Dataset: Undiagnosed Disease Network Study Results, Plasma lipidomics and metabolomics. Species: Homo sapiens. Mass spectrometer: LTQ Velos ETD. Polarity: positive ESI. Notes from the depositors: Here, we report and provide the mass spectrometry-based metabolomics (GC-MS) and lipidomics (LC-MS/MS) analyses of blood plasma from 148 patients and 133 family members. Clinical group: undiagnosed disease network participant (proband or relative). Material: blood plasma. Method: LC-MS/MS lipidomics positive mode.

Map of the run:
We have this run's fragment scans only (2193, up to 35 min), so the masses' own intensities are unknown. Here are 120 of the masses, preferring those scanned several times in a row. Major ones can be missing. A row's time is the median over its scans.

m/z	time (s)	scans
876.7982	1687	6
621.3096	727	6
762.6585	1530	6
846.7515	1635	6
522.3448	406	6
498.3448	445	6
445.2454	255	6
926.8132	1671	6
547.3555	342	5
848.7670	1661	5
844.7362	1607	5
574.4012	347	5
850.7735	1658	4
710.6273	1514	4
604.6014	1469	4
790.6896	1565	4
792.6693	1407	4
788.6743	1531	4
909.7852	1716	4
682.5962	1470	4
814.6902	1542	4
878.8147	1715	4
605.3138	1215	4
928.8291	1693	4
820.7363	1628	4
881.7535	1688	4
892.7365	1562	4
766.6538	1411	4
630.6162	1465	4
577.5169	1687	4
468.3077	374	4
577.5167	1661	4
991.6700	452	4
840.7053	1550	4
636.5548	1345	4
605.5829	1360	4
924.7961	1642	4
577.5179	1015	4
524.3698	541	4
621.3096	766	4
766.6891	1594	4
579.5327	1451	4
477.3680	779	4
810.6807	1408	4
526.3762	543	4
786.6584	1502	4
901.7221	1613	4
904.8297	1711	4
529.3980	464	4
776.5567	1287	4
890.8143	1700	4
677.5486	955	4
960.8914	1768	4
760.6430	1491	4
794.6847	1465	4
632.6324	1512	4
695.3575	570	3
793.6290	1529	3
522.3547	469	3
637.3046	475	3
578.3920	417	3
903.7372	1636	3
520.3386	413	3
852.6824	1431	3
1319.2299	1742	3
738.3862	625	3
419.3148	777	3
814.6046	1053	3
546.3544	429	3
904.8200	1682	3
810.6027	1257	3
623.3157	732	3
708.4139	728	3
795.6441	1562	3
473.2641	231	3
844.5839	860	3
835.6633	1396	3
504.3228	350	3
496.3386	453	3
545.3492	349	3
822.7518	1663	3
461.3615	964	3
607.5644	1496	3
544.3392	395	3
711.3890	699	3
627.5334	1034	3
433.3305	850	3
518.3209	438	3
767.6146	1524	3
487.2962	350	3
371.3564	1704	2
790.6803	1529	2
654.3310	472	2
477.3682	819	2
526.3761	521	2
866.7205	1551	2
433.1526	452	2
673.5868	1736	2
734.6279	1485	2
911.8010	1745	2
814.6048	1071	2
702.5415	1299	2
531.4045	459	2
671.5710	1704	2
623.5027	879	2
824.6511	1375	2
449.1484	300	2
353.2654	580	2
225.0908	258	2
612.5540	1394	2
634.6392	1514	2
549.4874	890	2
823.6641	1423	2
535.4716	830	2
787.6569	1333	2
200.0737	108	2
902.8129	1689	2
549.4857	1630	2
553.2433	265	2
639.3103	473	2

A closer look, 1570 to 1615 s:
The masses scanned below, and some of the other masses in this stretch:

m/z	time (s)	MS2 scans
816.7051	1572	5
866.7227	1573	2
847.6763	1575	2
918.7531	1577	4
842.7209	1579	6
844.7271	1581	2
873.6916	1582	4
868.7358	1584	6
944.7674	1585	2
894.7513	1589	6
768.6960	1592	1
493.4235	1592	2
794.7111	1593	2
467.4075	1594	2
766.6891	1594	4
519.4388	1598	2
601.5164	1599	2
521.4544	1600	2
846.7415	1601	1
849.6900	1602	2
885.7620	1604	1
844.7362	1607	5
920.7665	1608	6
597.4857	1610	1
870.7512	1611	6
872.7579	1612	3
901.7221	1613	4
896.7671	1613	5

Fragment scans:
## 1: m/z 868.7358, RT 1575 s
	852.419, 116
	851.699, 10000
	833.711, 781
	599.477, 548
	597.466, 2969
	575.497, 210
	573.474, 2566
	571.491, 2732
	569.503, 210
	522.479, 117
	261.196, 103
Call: Ion formula probably C55H98NO6+.

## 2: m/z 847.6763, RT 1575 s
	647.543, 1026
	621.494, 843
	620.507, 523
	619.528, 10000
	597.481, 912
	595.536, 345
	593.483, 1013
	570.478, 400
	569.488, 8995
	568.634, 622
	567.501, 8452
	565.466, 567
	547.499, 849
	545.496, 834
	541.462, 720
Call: C53H92NaO6+; most likely C53H92O6 as [M+Na]+. No structure assigned. Likely class: Glycerolipids. A better scan would help confirm this.
Fragment ions:
- 541.462: C36H61O3+
- 569.488: C36H66NaO3+

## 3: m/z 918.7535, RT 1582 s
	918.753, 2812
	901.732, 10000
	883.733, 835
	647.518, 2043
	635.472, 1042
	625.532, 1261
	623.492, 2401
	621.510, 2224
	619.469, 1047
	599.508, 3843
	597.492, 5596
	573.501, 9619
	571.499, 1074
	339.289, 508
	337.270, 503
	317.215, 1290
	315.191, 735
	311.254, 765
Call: Ion formula probably C59H100NO6+. Likely class: Glycerolipids.
Fragment ions:
- 317.215: C23H27N+•
- 339.289: C21H39O3+
- 573.501: C41H65O+
- 597.492: C42H63NO+•
- 599.508: C42H65NO+•
- 619.469: C41H63O4+
- 621.510: C38H69O6+
- 623.492: C40H65NO4+•
- 625.532: C45H69O+
- 918.753: C59H100NO6+ (precursor)

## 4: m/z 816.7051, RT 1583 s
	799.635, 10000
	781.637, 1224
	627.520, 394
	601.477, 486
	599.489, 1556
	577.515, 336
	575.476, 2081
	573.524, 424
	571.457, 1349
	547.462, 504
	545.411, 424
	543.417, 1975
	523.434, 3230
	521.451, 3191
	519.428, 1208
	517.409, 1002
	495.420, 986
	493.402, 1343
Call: Ion formula probably C51H94NO6+. Some main peaks are unassigned, so the spectrum may be mixed.

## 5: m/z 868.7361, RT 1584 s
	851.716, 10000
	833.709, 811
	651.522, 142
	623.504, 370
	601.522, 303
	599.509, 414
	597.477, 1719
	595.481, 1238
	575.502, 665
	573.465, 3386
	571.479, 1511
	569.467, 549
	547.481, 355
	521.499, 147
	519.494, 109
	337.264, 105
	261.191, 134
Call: The ion is C55H98NO6+.

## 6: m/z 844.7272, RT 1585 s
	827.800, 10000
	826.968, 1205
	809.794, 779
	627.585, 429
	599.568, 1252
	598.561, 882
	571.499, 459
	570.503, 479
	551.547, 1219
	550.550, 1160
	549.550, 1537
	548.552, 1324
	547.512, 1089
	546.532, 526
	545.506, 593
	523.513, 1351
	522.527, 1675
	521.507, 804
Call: The ion is C53H96NO6+. The selected precursor is its M+2 isotope peak.

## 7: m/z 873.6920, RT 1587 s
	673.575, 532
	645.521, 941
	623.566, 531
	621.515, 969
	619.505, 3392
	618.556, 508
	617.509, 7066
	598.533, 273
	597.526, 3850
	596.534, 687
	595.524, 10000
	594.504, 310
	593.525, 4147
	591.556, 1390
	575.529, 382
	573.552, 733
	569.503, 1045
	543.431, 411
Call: C55H94NaO6+; most likely C55H94O6 as [M+Na]+. No structure assigned. Likely class: Glycerolipids. A better scan would help confirm this.
Fragment ions:
- 593.525: C39H70NaO2+
- 595.524: C35H72NaO5+
- 617.509: C37H70NaO5+

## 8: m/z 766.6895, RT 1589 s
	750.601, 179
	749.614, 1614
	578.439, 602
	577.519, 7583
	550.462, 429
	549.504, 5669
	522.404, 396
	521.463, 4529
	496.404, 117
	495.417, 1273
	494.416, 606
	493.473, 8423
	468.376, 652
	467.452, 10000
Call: The ion is C47H92NO6+. A better scan would help confirm this.

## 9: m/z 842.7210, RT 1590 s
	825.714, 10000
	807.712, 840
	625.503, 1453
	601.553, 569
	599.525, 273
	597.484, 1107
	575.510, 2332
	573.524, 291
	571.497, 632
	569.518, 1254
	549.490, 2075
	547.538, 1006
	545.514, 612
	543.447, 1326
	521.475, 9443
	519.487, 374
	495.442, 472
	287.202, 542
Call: This mass peaks at the same time as that of scan 2, and the two masses fit one molecule, C53H92O6, as [M+Na]+ there and [M+NH4]+ here. So this ion is probably C53H96NO6+.

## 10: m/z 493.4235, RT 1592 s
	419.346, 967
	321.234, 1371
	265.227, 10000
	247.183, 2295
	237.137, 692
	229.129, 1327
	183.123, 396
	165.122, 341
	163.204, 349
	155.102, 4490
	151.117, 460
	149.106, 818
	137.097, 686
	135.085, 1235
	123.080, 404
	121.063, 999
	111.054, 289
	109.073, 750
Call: The ion is C31H57O4+. A better scan would help confirm this. Some main peaks are unassigned, so the spectrum may be mixed.

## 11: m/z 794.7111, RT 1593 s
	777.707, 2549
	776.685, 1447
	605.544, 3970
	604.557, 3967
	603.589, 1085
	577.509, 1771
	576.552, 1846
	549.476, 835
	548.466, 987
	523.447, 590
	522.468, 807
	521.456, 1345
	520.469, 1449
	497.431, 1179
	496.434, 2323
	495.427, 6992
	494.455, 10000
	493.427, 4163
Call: Ion formula probably C49H94NO6+. The selected precursor is its M+2 isotope peak.

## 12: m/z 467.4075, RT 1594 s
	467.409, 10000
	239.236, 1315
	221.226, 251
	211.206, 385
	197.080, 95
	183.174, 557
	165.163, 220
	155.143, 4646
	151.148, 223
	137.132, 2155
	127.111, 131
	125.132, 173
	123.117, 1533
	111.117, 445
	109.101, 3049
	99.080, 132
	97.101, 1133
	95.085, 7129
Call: Ion formula probably C29H55O4+. Likely class: Glycerolipids.
Fragment ions:
- 95.085: C7H11+
- 97.101: C7H13+
- 109.101: C8H13+
- 111.117: C8H15+
- 123.117: C9H15+
- 137.132: C10H17+
- 155.143: C10H19O+
- 183.174: C12H23O+
- 211.206: C14H27O+
- 239.236: C16H31O+
- 467.409: C29H55O4+ (precursor)

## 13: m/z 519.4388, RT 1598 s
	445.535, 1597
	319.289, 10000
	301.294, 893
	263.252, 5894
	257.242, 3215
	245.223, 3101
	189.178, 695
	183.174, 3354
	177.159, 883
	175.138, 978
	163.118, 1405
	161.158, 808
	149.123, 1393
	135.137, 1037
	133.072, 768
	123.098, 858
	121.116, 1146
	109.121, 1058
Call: The ion is C33H59O4+. A better scan would help confirm this. Some main peaks are unassigned, so the spectrum may be mixed.

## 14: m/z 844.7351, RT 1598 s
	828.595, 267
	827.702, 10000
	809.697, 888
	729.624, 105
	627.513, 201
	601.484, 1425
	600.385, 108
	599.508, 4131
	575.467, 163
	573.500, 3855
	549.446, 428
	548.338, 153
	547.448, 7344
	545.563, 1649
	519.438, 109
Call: The ion is C53H98NO6+. A better scan would help confirm this.

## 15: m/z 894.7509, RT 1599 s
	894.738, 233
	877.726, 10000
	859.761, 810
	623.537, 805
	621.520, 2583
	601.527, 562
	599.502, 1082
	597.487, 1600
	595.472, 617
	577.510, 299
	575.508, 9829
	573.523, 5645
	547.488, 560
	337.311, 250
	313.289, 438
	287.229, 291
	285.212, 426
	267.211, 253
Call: The ion is C57H100NO6+. Likely class: Glycerolipids. A better scan would help confirm this.
Fragment ions:
- 313.289: C23H37+
- 547.488: C39H63O+
- 573.523: C38H69O3+
- 595.472: C39H63O4+
- 597.487: C39H65O4+
- 599.502: C39H67O4+
- 623.537: C42H71O3+
- 877.726: C57H97O6+ (NH3 lost)

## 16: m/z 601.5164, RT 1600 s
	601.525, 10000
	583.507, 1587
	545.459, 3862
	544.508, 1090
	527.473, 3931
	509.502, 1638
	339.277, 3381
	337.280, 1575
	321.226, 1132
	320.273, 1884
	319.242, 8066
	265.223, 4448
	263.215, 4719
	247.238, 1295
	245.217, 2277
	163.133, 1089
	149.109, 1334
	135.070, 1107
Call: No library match. Formula: undetermined. Neutral losses: H2O to 583.507. By mass alone: 163.133 C8H19O3+.

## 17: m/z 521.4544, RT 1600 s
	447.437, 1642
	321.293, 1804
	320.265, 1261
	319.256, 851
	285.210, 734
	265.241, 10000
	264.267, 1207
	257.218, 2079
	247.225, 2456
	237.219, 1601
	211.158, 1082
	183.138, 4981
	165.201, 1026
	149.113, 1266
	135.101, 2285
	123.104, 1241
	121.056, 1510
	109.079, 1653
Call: The ion is C33H61O4+. A better scan would help confirm this.

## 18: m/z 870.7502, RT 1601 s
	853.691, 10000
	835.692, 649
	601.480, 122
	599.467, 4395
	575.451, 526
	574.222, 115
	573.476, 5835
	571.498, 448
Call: The ion is C55H100NO6+. Likely class: Glycerolipids. A better scan would help confirm this.
Fragment ions:
- 573.476: C36H63NO4+•
- 599.467: C38H63O5+

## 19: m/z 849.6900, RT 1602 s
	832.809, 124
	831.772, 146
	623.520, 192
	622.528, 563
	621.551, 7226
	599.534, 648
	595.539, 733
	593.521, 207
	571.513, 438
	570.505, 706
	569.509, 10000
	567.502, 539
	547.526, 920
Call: The ion is C53H94NaO6+. A better scan would help confirm this.

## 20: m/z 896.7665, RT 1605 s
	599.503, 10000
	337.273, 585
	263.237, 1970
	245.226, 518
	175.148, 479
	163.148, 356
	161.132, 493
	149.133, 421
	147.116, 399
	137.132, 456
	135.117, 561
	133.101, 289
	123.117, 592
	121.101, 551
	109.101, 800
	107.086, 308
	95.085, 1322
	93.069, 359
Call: [M+NH4]+ of TG 54:6, C57H98O6 (rule-based lipid annotation).
Fragment ions:
- 95.085: C7H11+
- 109.101: C8H13+
- 121.101: C9H13+
- 123.117: C9H15+
- 135.117: C10H15+
- 137.132: C10H17+
- 149.133: C11H17+
- 161.132: C12H17+
- 175.148: C13H19+
- 245.226: C18H29+
- 263.237: C18H31O+
- 337.273: C21H37O3+
- 599.503: C39H67O4+

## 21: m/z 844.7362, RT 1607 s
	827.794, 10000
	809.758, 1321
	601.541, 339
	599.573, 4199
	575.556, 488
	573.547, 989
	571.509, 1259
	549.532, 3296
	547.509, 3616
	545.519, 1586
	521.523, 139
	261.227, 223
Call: Ion formula probably C53H98NO6+.

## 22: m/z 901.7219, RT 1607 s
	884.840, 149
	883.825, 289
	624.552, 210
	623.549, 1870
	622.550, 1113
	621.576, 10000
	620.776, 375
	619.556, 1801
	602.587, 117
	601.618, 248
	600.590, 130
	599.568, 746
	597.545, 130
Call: Appears at about the same time as scan 20, and together they fit one molecule, C57H98O6, as [M+NH4]+ there and [M+Na]+ here. That would make the ion C57H98NaO6+.
Fragment ions:
- 621.576: C38H78NaO4+

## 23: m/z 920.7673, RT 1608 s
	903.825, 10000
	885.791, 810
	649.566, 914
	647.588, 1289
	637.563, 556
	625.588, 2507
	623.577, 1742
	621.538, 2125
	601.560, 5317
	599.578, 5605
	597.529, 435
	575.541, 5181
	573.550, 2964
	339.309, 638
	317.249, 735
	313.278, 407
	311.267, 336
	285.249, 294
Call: Ion formula probably C59H102NO6+.

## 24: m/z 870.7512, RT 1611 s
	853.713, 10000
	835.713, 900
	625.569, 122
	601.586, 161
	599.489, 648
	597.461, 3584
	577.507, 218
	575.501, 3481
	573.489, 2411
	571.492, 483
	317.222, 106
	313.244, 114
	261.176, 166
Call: Ion formula probably C55H100NO6+.

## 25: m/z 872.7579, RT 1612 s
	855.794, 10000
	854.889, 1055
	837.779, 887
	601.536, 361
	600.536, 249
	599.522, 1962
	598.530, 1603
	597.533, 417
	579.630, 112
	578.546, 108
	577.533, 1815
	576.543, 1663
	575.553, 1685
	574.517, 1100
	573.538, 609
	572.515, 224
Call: The ion is C55H100NO6+. The selected precursor is its M+2 isotope peak.

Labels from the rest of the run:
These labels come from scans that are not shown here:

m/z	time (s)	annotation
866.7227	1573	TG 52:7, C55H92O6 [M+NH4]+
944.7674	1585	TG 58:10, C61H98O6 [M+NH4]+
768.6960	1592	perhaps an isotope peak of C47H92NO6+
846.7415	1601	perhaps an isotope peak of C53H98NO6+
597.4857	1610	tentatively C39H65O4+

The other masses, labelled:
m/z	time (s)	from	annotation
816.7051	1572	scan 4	tentatively C51H94NO6+ (the spectrum may be mixed)
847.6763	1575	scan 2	probably C53H92O6 [M+Na]+
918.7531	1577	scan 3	tentatively C59H100NO6+
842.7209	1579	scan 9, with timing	probably [M+NH4]+ of the molecule that gives 847.6763 (C53H92O6)
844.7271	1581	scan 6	perhaps an isotope peak of C53H96NO6+
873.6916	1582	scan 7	probably C55H94O6 [M+Na]+
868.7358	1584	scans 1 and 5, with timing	probably [M+NH4]+ of the molecule that gives 873.6916 (C55H94O6)
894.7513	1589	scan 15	probably C57H100NO6+
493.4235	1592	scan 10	probably C31H57O4+ (the spectrum may be mixed)
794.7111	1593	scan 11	perhaps an isotope peak of C49H94NO6+
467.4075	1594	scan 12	tentatively C29H55O4+
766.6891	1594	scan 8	probably C47H92NO6+
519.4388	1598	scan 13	probably C33H59O4+ (the spectrum may be mixed)
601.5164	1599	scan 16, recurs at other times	unlabelled (perhaps background, or a peak's tail)
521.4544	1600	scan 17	probably C33H61O4+
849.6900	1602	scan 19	probably C53H94NaO6+
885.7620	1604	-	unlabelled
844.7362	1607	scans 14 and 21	probably C53H98NO6+
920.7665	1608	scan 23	tentatively C59H102NO6+
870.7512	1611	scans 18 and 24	probably C55H100NO6+
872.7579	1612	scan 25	perhaps an isotope peak of C55H100NO6+
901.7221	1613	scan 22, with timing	probably [M+Na]+ of the molecule that gives 896.7671 (TG 54:6)
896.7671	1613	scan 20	TG 54:6, C57H98O6 [M+NH4]+

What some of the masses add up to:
- At 1575 s, 2 masses probably come from one molecule, C53H92O6: 847.6763 [M+Na]+ and 842.7209 [M+NH4]+.
- At 1582 s, 2 masses probably come from one molecule, C55H94O6: 873.6916 [M+Na]+ and 868.7358 [M+NH4]+.
- At 1613 s, 2 masses probably come from one molecule, TG 54:6 (C57H98O6): 896.7671 [M+NH4]+ and 901.7221 [M+Na]+.